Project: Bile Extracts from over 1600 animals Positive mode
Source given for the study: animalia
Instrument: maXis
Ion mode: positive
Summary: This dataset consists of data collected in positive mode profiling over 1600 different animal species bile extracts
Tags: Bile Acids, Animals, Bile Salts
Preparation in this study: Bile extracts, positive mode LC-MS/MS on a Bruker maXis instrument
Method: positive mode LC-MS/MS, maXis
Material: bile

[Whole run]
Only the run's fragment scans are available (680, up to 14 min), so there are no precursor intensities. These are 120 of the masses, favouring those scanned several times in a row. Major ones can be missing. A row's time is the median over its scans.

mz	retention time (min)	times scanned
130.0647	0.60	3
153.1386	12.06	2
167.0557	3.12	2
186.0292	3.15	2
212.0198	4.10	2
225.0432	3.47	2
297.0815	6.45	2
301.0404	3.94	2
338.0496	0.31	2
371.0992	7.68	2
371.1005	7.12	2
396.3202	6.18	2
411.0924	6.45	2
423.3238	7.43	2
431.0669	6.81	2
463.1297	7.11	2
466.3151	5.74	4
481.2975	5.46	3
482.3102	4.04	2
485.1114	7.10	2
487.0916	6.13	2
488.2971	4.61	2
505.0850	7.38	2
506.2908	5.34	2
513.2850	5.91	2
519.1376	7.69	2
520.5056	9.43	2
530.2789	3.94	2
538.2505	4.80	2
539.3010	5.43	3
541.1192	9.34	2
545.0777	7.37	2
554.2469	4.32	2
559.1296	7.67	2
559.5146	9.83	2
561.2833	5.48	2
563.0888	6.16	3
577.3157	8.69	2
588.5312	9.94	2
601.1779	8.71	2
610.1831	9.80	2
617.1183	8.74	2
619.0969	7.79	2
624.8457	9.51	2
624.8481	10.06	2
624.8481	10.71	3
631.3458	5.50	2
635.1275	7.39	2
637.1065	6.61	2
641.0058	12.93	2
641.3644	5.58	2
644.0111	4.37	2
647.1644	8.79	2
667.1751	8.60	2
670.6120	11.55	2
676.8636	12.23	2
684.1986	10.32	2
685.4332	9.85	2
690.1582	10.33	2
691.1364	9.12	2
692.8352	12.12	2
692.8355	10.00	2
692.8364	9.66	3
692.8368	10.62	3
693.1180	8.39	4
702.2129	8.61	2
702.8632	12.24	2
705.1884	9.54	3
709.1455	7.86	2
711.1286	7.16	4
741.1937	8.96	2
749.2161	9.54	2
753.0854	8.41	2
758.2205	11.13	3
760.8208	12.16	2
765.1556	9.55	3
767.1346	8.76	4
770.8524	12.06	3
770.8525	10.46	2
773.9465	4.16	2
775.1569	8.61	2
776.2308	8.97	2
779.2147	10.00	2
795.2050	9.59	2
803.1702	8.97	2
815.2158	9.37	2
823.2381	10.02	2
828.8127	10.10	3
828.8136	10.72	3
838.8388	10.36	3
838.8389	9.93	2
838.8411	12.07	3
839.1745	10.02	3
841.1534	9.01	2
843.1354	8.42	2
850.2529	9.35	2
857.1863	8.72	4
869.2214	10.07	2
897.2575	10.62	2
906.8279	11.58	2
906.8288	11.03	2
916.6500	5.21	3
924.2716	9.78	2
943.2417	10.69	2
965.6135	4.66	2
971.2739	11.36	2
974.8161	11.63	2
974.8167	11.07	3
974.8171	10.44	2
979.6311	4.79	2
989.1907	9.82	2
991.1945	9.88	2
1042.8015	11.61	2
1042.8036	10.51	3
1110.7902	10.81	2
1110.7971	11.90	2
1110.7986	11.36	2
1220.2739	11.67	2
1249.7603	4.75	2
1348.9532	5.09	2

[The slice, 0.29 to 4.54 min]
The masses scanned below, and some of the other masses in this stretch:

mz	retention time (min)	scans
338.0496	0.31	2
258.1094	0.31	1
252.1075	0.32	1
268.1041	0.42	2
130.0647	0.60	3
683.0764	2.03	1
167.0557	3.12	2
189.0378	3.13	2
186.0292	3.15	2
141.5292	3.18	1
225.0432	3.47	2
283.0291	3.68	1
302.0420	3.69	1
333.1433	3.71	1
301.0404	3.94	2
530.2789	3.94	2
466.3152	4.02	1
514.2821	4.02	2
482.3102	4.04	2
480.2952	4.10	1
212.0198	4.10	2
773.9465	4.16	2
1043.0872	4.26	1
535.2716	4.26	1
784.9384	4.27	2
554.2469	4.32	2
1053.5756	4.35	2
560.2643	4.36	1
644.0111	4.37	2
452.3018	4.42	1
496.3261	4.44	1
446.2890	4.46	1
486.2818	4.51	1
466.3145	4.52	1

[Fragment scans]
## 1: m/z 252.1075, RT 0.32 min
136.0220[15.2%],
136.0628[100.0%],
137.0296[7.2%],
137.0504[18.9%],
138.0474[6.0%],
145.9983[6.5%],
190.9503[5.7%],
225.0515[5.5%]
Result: Tentatively Deoxyadenosine, Nc1ncnc2c1ncn2C1CC(O)C(CO)O1 (C10H13N5O3, [M+H]+). This scan alone may not settle the call.
Candidates for C10H13N5O3 [M+H]+, with the chance of each: Deoxyadenosine, Nc1ncnc2c1ncn2C1CC(O)C(CO)O1: 0.51; 5'-deoxyadenosine, CC1OC(n2cnc3c(N)ncnc32)C(O)C1O: 0.04; cordycepin, Nc1ncnc2c1ncn2C1OC(CO)CC1O: 0.03; other: 0.42
Fragment ions: 136.0628: C7H8N2O+•

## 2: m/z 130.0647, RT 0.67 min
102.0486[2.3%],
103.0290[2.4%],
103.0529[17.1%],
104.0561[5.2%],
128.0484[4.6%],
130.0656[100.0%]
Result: Tentative composition C9H8N+. This scan alone may not settle the call.

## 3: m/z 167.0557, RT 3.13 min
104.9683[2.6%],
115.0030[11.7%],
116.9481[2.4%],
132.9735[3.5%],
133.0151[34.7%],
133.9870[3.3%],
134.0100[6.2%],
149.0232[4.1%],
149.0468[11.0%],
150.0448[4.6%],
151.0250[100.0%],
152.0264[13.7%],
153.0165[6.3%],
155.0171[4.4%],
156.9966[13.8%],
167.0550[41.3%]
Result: Tentative composition C5H11O6+. This scan alone may not settle the call.

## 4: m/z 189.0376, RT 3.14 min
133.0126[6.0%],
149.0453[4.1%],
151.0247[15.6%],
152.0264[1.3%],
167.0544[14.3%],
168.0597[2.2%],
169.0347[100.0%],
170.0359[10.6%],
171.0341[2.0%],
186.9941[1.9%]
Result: Tentative composition C5H10NaO6+. This ion alone may not settle the call. Some main peaks are unassigned, so the spectrum may be mixed.

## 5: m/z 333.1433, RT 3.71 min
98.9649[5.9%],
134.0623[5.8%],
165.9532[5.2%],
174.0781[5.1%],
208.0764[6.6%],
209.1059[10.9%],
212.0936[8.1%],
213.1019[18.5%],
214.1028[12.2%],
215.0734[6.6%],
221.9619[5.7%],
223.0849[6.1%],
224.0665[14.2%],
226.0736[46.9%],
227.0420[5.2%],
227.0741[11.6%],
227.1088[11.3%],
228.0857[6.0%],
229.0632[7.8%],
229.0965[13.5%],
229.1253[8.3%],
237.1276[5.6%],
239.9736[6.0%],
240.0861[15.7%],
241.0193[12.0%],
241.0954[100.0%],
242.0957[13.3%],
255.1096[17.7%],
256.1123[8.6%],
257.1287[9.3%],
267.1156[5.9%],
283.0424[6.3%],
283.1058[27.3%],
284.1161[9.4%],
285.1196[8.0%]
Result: C17H21N2O5+; most likely C17H20N2O5 as [M+H]+. No structure assigned.
Fragment ions: 283.1058: C16H15N2O3+; 257.1287: C15H17N2O2+ loss of C2H4O3; 255.1096: C12H17NO5+•; 241.0954: C11H15NO5+•; 240.0861: C11H14NO5+ loss of C6H7N; 229.0965: C13H13N2O2+ loss of C4H8O3; 228.0857: C10H14NO5+ loss of C7H7N; 226.0736: C13H10N2O2+•; 224.0665: C11H12O5+•; 213.1019: C13H13N2O+ loss of C4H8O4; 209.1059: C14H13N2+ loss of C3H8O5; 208.0764: C14H10NO+

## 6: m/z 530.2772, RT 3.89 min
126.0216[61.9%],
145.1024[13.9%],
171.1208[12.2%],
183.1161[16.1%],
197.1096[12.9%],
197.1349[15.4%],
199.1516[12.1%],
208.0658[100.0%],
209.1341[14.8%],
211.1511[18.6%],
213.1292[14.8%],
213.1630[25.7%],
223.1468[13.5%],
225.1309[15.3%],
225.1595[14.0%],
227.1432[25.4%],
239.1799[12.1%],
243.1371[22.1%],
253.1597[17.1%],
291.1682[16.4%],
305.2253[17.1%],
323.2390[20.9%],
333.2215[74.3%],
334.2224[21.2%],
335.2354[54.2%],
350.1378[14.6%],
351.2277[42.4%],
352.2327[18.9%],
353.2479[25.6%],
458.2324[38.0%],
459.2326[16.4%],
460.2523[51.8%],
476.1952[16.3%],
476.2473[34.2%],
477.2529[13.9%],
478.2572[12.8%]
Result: C26H44NO8S+; most likely C26H43NO8S as [M+H]+. No structure assigned. This scan alone may not settle the call.
Fragment ions: 476.2473: C26H38NO5S+ loss of 3 H2O; 458.2324: C23H38O7S+•; 353.2479: C24H33O2+; 335.2354: C24H31O+; 333.2215: C24H29O+; 323.2390: C20H35OS+; 305.2253: C23H29+; 253.1597: C18H21O+; 243.1371: C16H19O2+; 239.1799: C18H23+; 227.1432: C16H19O+; 225.1309: C13H21OS+; 223.1468: C17H19+; 213.1630: C16H21+; 211.1511: C13H23S+; 199.1516: C12H23S+; 197.1349: C12H21S+; 183.1161: C14H15+; 171.1208: C10H19S+; 126.0216: C2H8NO3S+

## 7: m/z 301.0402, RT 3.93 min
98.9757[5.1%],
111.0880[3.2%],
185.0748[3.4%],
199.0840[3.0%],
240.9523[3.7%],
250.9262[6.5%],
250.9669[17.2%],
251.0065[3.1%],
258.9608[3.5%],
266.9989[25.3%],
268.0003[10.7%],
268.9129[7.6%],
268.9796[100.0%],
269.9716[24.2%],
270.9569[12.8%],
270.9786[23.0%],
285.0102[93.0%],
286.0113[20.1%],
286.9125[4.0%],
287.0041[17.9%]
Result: Likely siloxane background ion.

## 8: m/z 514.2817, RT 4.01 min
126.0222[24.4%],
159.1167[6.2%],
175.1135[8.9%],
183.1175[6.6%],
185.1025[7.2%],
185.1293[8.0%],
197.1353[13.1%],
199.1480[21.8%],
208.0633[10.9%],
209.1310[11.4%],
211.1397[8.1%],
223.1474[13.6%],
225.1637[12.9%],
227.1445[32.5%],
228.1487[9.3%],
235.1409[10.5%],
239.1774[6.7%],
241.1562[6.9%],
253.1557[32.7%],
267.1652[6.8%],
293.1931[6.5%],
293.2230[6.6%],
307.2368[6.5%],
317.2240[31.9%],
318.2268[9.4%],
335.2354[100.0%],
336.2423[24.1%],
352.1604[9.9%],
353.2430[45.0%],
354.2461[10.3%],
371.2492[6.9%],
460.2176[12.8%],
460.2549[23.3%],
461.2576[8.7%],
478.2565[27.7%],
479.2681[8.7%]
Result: Ion formula C26H44NO7S+; adduct and structure open. This scan alone may not settle the call.

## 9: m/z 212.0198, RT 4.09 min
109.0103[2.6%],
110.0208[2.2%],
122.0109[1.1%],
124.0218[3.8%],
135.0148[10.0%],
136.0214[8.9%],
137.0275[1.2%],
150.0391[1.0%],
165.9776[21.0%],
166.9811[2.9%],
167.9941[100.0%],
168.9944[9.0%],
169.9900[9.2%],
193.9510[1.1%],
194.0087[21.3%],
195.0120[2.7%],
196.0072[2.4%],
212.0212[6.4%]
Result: [M+H]+ of C9H9NOS2, probably 2-(1,3-benzothiazol-2-ylsulfanyl)ethanol, OCCSc1nc2ccccc2s1.
Candidates for C9H9NOS2 [M+H]+, with the chance of each: 2-(1,3-benzothiazol-2-ylsulfanyl)ethanol, OCCSc1nc2ccccc2s1: 0.73; 1-(1,3-benzothiazol-2-ylsulfanyl)ethanol, CC(O)Sc1nc2ccccc2s1: 0.03; 2-(2,1-benzothiazol-3-ylsulfanyl)ethanol, OCCSc1snc2ccccc12: 0.03; other: 0.21
Fragment ions: 212.0212: C9H10NOS2+ (precursor); 194.0087: C9H8NS2+ loss of H2O; 167.9941: C7H6NS2+ loss of C2H4O; 165.9776: C7H4NS2+ loss of C2H6O; 136.0214: C7H6NS+ loss of C2H4OS

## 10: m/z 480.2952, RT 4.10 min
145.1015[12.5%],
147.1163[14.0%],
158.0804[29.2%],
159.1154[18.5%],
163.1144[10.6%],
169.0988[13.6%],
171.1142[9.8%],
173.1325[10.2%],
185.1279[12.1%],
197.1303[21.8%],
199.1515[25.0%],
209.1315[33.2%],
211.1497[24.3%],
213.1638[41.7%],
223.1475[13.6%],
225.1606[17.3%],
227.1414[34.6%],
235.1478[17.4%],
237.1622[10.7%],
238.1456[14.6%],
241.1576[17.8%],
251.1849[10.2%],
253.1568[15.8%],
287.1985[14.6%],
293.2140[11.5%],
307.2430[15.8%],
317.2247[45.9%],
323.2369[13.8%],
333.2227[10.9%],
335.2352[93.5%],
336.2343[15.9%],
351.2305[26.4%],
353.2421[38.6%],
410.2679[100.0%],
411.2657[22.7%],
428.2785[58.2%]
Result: Tentative composition C26H42NO7+. This scan alone may not settle the call.
Fragment ions: 351.2305: C24H31O2+; 335.2352: C24H31O+; 333.2227: C24H29O+; 323.2369: C23H31O+; 317.2247: C24H29+; 307.2430: C23H31+; 251.1849: C12H27O5+; 241.1576: C17H21O+; 237.1622: C18H21+; 235.1478: C18H19+; 223.1475: C17H19+; 213.1638: C16H21+; 209.1315: C16H17+; 173.1325: C13H17+; 158.0804: C7H12NO3+; 147.1163: C11H15+; 145.1015: C11H13+

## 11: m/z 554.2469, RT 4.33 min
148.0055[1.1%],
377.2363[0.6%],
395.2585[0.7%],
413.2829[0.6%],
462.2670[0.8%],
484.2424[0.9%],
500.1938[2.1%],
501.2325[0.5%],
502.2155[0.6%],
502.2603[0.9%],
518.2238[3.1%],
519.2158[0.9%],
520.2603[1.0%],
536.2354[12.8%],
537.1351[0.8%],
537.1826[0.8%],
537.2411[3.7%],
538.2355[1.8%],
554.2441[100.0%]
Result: Candidate ion formulas, none certain: C33H36N3O3S+, score 0.10. Losses from the precursor: H2O to 536.2354.

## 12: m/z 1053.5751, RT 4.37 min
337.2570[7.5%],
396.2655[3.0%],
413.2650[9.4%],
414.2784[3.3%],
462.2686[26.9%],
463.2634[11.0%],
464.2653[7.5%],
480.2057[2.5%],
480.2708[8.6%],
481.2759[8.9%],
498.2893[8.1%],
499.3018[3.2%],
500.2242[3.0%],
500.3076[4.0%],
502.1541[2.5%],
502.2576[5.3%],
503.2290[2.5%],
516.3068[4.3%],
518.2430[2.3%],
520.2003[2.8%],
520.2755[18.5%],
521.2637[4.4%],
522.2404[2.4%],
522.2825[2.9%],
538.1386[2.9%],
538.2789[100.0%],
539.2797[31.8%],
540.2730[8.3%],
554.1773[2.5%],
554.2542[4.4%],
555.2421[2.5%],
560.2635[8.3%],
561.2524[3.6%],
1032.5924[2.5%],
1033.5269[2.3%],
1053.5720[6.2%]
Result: Ion formula C52H90N2NaO14S2+; adduct and structure open. Some main peaks are unassigned, so the spectrum may be mixed.

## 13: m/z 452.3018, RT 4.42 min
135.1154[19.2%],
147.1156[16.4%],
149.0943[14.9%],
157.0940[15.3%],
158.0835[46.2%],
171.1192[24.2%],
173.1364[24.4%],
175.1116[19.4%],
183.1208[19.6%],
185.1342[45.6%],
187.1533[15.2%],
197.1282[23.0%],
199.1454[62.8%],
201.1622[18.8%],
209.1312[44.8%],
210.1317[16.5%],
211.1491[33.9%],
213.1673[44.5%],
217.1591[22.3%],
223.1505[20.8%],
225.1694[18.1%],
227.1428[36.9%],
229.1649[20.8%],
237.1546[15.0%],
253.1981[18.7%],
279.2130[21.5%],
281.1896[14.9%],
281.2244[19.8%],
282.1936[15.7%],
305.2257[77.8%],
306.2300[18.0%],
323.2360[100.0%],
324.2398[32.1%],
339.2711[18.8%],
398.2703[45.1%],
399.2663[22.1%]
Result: [M+H]+ of C25H41NO6; a weak lead is CC(CC(=O)NCC(=O)O)C1CCC2C3C(O)CC4CC(O)CCC4(C)C3CC(O)C12C or something close to it.

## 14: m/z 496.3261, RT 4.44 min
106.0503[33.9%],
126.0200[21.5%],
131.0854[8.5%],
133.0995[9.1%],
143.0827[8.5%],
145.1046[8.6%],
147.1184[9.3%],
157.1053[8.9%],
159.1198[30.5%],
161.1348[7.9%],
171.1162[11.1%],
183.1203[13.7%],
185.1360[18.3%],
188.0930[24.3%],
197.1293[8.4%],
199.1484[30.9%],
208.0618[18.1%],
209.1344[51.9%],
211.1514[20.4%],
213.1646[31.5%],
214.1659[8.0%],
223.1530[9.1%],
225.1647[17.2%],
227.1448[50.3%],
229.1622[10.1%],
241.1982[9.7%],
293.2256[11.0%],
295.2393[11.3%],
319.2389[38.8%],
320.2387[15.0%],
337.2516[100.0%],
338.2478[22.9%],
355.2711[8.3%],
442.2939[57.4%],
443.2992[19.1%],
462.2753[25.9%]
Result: Ion formula C27H46NO7+; adduct and structure open. This scan alone may not settle the call.

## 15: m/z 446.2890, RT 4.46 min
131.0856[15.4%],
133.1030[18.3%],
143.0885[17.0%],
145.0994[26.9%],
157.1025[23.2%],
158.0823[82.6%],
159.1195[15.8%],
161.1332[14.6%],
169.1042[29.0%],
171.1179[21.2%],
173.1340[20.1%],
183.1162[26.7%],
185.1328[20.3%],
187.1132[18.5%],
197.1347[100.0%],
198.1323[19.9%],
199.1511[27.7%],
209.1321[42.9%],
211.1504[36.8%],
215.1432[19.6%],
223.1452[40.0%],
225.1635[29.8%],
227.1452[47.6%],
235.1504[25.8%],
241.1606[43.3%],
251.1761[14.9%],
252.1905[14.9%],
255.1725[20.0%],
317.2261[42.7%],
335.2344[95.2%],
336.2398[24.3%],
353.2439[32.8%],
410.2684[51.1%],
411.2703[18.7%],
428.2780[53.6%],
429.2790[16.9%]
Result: Ion formula C26H40NO5+; adduct and structure open. This ion alone may not settle the call.

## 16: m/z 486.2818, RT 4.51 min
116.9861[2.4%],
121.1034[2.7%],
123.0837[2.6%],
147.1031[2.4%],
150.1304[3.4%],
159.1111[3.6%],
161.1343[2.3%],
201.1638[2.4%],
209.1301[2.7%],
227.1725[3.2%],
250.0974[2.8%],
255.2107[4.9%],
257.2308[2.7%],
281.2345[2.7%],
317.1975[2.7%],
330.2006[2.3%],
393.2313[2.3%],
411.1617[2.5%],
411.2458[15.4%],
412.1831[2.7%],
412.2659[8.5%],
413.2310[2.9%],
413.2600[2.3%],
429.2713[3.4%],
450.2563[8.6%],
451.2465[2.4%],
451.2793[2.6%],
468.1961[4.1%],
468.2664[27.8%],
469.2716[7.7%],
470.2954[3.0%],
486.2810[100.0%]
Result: C26H41NNaO6+; most likely C26H41NO6 as [M+Na]+. No structure assigned.

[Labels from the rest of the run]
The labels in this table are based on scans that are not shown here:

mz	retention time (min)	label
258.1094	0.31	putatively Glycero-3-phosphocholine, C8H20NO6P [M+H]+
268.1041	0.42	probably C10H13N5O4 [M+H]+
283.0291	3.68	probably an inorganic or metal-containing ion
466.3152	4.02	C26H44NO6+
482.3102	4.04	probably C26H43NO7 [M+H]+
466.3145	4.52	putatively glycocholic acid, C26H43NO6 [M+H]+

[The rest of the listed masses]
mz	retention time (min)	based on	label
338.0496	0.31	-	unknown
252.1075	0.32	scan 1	tentatively Deoxyadenosine, C10H13N5O3 [M+H]+
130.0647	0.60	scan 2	tentatively C9H8N+
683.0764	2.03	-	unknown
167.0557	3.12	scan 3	tentatively C5H11O6+
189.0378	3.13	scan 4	tentatively C5H10NaO6+ (the spectrum may be mixed)
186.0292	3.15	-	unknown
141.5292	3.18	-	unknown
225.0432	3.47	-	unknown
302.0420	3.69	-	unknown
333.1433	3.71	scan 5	probably C17H20N2O5 [M+H]+
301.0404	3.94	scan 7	probably a siloxane background ion
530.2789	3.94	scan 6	probably C26H43NO8S [M+H]+
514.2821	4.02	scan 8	probably C26H44NO7S+
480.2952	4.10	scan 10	tentatively C26H42NO7+
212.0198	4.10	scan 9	likely 2-(1,3-benzothiazol-2-ylsulfanyl)ethanol, C9H9NOS2 [M+H]+, usually a lab contaminant
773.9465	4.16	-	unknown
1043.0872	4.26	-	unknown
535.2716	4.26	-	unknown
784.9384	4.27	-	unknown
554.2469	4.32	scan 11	unknown
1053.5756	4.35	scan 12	probably C52H90N2NaO14S2+ (the spectrum may be mixed)
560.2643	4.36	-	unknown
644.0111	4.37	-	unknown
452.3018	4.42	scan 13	tentatively CC(CC(=O)NCC(=O)O)C1CCC2C3C(O)CC4CC(O)CCC4(C)C3CC(O)C12C or an isomer, C25H41NO6 [M+H]+
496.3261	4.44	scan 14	probably C27H46NO7+
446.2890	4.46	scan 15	probably C26H40NO5+
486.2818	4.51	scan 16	probably C26H41NO6 [M+Na]+